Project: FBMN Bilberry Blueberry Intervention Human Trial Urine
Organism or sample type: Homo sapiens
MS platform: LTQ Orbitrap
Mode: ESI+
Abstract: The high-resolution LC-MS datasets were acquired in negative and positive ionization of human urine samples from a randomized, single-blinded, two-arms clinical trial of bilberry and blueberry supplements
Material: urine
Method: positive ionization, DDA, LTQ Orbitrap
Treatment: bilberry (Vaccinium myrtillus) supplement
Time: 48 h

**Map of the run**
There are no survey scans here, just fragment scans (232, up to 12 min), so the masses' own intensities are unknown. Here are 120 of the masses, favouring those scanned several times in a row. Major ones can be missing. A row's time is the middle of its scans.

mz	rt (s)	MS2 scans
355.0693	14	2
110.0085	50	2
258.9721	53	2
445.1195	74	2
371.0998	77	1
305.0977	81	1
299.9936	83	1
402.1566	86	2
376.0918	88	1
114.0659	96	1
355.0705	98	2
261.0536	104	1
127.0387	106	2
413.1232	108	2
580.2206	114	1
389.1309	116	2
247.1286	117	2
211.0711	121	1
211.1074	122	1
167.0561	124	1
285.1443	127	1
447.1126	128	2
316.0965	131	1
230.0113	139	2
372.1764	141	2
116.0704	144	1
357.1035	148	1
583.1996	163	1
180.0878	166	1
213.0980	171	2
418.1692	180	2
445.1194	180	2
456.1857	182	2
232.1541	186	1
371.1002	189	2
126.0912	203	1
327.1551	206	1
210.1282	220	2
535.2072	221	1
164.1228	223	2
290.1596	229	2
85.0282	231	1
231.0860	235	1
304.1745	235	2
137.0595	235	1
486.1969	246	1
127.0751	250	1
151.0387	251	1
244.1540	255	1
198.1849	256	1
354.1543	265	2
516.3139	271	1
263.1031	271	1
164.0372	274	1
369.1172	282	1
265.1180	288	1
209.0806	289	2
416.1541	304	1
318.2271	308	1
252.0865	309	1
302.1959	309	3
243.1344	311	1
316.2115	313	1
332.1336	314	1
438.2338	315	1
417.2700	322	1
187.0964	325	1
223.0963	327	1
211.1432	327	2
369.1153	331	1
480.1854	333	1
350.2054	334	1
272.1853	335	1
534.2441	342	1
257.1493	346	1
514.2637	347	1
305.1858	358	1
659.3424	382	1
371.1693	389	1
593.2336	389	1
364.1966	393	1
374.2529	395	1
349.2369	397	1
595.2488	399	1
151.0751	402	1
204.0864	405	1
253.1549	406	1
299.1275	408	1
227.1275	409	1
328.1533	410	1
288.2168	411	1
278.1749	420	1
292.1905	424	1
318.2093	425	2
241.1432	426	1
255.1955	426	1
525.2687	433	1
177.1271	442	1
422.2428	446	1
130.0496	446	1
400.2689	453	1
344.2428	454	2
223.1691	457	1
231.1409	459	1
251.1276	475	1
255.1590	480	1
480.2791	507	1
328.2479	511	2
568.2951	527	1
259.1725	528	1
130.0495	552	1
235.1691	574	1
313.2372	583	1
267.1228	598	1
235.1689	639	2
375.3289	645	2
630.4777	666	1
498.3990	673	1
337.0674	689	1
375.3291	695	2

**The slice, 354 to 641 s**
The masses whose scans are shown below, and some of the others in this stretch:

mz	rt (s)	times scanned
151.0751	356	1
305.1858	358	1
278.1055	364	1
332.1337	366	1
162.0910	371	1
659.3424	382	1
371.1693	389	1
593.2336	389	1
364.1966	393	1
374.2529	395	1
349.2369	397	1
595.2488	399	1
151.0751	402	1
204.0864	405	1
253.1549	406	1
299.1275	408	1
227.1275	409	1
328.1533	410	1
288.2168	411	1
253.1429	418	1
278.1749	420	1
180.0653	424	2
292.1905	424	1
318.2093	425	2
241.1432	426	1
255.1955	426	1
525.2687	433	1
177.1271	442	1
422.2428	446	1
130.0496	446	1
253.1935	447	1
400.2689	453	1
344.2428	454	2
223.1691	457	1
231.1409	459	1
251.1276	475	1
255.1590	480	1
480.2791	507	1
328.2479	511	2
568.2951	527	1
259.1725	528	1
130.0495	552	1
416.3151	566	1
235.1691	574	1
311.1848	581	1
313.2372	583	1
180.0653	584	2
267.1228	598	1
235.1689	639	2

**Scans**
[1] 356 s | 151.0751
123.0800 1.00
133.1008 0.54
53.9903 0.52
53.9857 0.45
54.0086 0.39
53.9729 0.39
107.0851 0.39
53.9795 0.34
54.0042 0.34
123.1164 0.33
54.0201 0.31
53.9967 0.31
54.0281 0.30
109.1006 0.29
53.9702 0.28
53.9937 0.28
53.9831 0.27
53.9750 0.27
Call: The ion is C9H11O2+. Some main peaks are unassigned, so the spectrum may be mixed.

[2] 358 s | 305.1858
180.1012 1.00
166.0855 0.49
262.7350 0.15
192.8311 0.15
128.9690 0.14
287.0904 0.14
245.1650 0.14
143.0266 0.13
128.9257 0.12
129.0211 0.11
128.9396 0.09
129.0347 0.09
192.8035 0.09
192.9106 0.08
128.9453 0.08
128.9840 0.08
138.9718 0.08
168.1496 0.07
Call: Likely formula C17H24N2O3 ([M+H]+, ion C17H25N2O3+).
Assigned peaks: 166.0855 C9H12NO2+ (C8H13NO lost); 180.1012 C10H14NO2+ (C7H11NO lost); 245.1650 C15H21N2O+ (C2H4O2 lost)

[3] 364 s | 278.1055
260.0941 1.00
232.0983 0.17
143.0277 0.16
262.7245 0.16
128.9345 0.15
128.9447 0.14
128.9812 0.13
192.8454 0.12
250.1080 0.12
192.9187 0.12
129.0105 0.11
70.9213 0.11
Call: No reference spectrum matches. Formula candidates: C11H20NO5S+, score 0.11. Mass differences fit H2O to 260.0941.

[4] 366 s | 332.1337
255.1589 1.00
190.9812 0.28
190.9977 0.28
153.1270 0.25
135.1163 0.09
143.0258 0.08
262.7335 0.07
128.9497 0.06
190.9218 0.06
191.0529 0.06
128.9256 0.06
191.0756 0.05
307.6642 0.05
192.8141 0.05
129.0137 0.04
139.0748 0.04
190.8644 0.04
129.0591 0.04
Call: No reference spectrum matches. No confident formula.

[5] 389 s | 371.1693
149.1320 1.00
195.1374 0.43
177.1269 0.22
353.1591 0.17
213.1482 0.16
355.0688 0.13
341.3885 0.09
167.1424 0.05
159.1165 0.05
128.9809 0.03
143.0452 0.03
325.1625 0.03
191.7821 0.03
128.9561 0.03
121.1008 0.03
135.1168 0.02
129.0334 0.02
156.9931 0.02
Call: Likely formula C18H26O8 ([M+H]+, ion C18H27O8+).
Assigned peaks: 149.1320 C11H17+; 159.1165 C12H15+; 167.1424 C11H19O+; 177.1269 C12H17O+ (C6H10O7 lost); 195.1374 C12H19O2+ (C6H8O6 lost); 213.1482 C12H21O3+ (C6H6O5 lost); 353.1591 C18H25O7+ (H2O lost)

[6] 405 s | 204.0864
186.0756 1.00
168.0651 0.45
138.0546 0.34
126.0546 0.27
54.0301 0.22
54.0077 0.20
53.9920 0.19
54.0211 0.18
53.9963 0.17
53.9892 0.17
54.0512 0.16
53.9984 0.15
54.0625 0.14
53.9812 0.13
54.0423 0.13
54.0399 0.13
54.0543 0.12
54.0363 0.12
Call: The ion is C8H14NO5+.

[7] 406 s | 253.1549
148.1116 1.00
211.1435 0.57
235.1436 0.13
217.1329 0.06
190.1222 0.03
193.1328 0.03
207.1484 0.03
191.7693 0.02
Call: Best ion formula, uncertain: C13H21N2O3+. Likely class: Carboxylic acids and derivatives.
Assigned peaks: 148.1116 C10H14N+ (C3H7NO3 lost); 211.1435 C11H19N2O2+ (C2H2O lost); 217.1329 C13H17N2O+ (2 H2O lost); 235.1436 C13H19N2O2+ (H2O lost)

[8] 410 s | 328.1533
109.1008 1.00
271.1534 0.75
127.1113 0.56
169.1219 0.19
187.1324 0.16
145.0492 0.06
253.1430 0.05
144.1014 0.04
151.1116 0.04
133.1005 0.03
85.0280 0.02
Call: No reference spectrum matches. No confident formula.

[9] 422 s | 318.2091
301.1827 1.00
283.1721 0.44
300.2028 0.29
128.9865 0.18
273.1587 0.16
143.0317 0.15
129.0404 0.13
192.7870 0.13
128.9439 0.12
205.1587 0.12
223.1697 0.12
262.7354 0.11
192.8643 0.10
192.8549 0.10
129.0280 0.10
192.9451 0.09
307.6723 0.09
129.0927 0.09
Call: Best ion formula, uncertain: C16H32NO3S+.
Assigned peaks: 205.1587 C14H21O+; 223.1697 C14H23O2+; 283.1721 C16H27O2S+ (H2O + NH3 lost); 301.1827 C16H29O3S+ (NH3 lost)

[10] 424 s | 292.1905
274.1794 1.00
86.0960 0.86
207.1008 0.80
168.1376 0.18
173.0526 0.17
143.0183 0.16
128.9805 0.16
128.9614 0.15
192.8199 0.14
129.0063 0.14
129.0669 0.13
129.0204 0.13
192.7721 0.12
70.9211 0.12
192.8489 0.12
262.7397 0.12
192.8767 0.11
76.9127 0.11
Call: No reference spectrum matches. Formula candidates: C17H26NO3+, score 0.90. If right, neutral C17H25NO3, [M+H]+. If C17H26NO3+: fragment formulas: 274.1794 C17H24NO2+, 207.1008 C12H15O3+, 168.1376 C10H18NO+, 86.0960 C5H12N+. Mass differences fit H2O to 274.1794.

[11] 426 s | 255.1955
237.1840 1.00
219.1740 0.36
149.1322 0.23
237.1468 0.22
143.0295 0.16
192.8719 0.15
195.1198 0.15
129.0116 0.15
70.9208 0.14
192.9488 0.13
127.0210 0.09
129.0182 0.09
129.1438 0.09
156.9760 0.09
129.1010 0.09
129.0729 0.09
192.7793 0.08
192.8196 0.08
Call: The ion is C15H27O3+.
Structure candidates for C15H26O3 [M+H]+, most likely first: 3,4-Dihydroxydihydroagarofuran, CC1(C)OC23CC1CCC2(C)CCC(O)C3(C)O (13%); something else (87%)
Assigned peaks: 149.1322 C11H17+ (C4H10O3 lost); 219.1740 C15H23O+ (2 H2O lost); 237.1840 C15H25O2+ (H2O lost)

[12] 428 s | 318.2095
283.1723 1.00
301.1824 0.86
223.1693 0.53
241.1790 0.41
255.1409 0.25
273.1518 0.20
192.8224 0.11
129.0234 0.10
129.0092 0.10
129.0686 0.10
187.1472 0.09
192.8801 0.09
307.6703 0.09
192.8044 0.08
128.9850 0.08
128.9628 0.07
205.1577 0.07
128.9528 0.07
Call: The ion is C16H32NO3S+.
Assigned peaks: 129.0686 C10H9+; 187.1472 C14H19+; 205.1577 C14H21O+; 223.1693 C14H23O2+; 241.1790 C14H25O3+ (C2H7NS lost); 255.1409 C14H23O2S+; 273.1518 C14H25O3S+ (C2H7N lost); 283.1723 C16H27O2S+ (H2O + NH3 lost); 301.1824 C16H29O3S+ (NH3 lost)

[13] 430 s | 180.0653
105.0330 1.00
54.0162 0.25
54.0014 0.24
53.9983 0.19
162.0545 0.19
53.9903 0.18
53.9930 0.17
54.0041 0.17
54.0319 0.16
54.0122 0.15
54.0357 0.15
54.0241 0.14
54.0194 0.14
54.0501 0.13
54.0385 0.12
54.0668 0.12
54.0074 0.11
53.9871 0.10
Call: The ion is C9H10NO3+. A better scan would help confirm this. Some main peaks are unassigned, so the spectrum may be mixed.

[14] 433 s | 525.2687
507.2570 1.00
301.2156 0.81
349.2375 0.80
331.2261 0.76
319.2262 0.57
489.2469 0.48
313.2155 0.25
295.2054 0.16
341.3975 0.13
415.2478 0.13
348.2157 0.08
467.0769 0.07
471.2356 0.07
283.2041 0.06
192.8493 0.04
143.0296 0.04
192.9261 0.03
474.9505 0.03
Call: The ion is C27H41O10+. Likely class: Steroids and steroid derivatives.
Assigned peaks: 283.2041 C20H27O+; 295.2054 C21H27O+; 301.2156 C20H29O2+; 313.2155 C21H29O2+; 319.2262 C20H31O3+; 331.2261 C21H31O3+ (C6H10O7 lost); 349.2375 C21H33O4+ (C6H8O6 lost); 415.2478 C25H35O5+ (C2H6O5 lost); 471.2356 C27H35O7+ (3 H2O lost); 489.2469 C27H37O8+ (2 H2O lost); 507.2570 C27H39O9+ (H2O lost)

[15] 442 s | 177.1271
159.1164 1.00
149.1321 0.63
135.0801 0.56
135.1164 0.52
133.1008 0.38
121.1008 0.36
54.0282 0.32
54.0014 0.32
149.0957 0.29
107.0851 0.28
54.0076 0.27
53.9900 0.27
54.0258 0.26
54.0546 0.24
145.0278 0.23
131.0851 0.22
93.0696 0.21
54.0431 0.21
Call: The ion is C12H17O+.
Assigned peaks: 93.0696 C7H9+ (C5H8O lost); 107.0851 C8H11+ (C4H6O lost); 121.1008 C9H13+ (C3H4O lost); 131.0851 C10H11+ (C2H6O lost); 133.1008 C10H13+ (C2H4O lost); 135.0801 C9H11O+ (C3H6 lost); 135.1164 C10H15+ (C2H2O lost); 149.0957 C10H13O+ (C2H4 lost); 149.1321 C11H17+ (CO lost); 159.1164 C12H15+ (H2O lost)

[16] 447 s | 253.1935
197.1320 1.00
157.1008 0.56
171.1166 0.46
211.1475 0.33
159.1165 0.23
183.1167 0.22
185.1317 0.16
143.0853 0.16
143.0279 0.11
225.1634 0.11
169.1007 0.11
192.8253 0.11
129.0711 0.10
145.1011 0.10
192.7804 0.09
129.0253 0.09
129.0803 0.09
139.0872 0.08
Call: The ion is C19H25+.
Assigned peaks: 143.0853 C11H11+ (C8H14 lost); 145.1011 C11H13+ (C8H12 lost); 157.1008 C12H13+ (C7H12 lost); 159.1165 C12H15+ (C7H10 lost); 169.1007 C13H13+ (C6H12 lost); 171.1166 C13H15+ (C6H10 lost); 183.1167 C14H15+ (C5H10 lost); 185.1317 C14H17+ (C5H8 lost); 197.1320 C15H17+ (C4H8 lost); 211.1475 C16H19+ (C3H6 lost); 225.1634 C17H21+ (C2H4 lost)

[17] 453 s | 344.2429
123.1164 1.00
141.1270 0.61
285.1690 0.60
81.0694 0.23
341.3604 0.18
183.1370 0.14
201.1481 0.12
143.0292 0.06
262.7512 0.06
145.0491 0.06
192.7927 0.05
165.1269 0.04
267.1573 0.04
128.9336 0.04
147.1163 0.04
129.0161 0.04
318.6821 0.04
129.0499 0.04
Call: The ion is C18H34NO5+.
Assigned peaks: 81.0694 C6H9+; 123.1164 C9H15+; 141.1270 C9H17O+; 145.0491 C6H9O4+ (C12H25NO lost); 165.1269 C11H17O+ (C7H17NO4 lost); 183.1370 C11H19O2+ (C7H15NO3 lost); 201.1481 C11H21O3+ (C7H13NO2 lost); 285.1690 C15H25O5+ (C3H9N lost)

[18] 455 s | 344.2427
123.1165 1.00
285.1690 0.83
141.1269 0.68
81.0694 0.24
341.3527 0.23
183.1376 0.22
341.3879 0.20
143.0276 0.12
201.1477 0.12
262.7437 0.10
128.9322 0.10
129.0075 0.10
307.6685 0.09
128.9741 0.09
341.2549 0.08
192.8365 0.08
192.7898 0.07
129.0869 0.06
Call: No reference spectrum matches. Formula candidates: C18H34NO5+, score 0.56. If C18H34NO5+: assigned product ions: 285.1690 C15H25O5+, 201.1477 C11H21O3+, 183.1376 C11H19O2+, 141.1269 C9H17O+, 123.1165 C9H15+, 81.0694 C6H9+. Mass differences fit C3H9N to 285.1690.

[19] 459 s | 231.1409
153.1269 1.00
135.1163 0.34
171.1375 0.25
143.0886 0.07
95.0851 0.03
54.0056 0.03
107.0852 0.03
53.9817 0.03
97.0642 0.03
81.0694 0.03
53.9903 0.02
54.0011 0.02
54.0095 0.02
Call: The ion is C12H23O2S+.
Assigned peaks: 135.1163 C10H15+; 143.0886 C8H15S+ (C4H8O2 lost); 153.1269 C10H17O+ (C2H6OS lost); 171.1375 C10H19O2+ (C2H4S lost)

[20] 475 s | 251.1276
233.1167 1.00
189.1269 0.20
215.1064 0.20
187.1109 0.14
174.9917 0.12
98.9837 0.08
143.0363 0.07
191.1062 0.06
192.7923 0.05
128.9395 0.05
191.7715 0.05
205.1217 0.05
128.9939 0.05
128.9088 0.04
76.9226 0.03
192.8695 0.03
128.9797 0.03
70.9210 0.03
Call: The ion is C14H19O4+. This ion alone may not settle the call.
Assigned peaks: 187.1109 C13H15O+ (CH2O2 + H2O lost); 189.1269 C13H17O+ (CH2O3 lost); 191.1062 C12H15O2+ (C2H4O2 lost); 205.1217 C13H17O2+ (CH2O2 lost); 215.1064 C14H15O2+ (2 H2O lost); 233.1167 C14H17O3+ (H2O lost)

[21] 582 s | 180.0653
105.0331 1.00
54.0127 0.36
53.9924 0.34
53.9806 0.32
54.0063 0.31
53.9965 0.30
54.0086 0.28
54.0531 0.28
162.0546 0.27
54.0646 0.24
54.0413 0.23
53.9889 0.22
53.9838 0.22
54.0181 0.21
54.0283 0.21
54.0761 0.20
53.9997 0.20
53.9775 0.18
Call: The ion is C9H10NO3+. A better scan would help confirm this. Some main peaks are unassigned, so the spectrum may be mixed.

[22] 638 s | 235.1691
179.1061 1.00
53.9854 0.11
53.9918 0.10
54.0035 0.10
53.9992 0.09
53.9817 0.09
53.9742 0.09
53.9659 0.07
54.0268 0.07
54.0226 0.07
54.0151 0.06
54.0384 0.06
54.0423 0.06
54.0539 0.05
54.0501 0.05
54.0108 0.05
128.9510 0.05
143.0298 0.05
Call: Likely formula C15H22O2 ([M+H]+, ion C15H23O2+).
Assigned peaks: 179.1061 C11H15O2+ (C4H8 lost)

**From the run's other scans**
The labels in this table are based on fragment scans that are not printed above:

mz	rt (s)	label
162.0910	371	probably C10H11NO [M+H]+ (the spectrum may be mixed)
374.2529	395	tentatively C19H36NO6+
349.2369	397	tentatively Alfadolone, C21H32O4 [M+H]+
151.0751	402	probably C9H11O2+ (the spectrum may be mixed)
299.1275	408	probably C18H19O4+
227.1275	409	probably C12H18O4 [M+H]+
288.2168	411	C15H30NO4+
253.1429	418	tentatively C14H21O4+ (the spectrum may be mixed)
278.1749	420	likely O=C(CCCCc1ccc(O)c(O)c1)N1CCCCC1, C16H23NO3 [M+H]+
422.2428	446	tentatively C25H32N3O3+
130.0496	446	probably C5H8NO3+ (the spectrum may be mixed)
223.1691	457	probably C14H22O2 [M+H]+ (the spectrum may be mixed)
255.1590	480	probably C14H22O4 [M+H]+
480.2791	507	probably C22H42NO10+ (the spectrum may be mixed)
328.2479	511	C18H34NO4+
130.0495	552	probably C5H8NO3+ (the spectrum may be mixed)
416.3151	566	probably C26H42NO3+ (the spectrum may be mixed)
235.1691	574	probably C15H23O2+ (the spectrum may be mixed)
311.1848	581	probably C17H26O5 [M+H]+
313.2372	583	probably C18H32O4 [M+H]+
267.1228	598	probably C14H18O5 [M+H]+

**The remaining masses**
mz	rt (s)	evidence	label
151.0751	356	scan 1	probably C9H11O2+ (the spectrum may be mixed)
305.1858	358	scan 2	probably C17H24N2O3 [M+H]+
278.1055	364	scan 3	no label
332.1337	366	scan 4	no label
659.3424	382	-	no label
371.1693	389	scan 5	probably C18H26O8 [M+H]+
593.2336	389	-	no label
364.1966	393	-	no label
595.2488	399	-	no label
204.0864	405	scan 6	probably C8H14NO5+
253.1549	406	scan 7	tentatively C13H21N2O3+
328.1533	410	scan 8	no label
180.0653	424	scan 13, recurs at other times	probably C9H10NO3+ (the spectrum may be mixed) (perhaps background, or a peak's tail)
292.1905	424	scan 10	no label
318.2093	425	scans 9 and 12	tentatively C16H32NO3S+
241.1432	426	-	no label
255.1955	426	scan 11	C15H27O3+
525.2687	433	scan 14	C27H41O10+
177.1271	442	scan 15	C12H17O+
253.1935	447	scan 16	C19H25+
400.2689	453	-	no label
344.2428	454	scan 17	C18H34NO5+
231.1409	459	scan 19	C12H23O2S+
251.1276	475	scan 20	probably C14H19O4+
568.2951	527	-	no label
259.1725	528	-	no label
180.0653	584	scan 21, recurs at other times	probably C9H10NO3+ (the spectrum may be mixed) (perhaps background, or a peak's tail)
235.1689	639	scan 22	probably C15H22O2 [M+H]+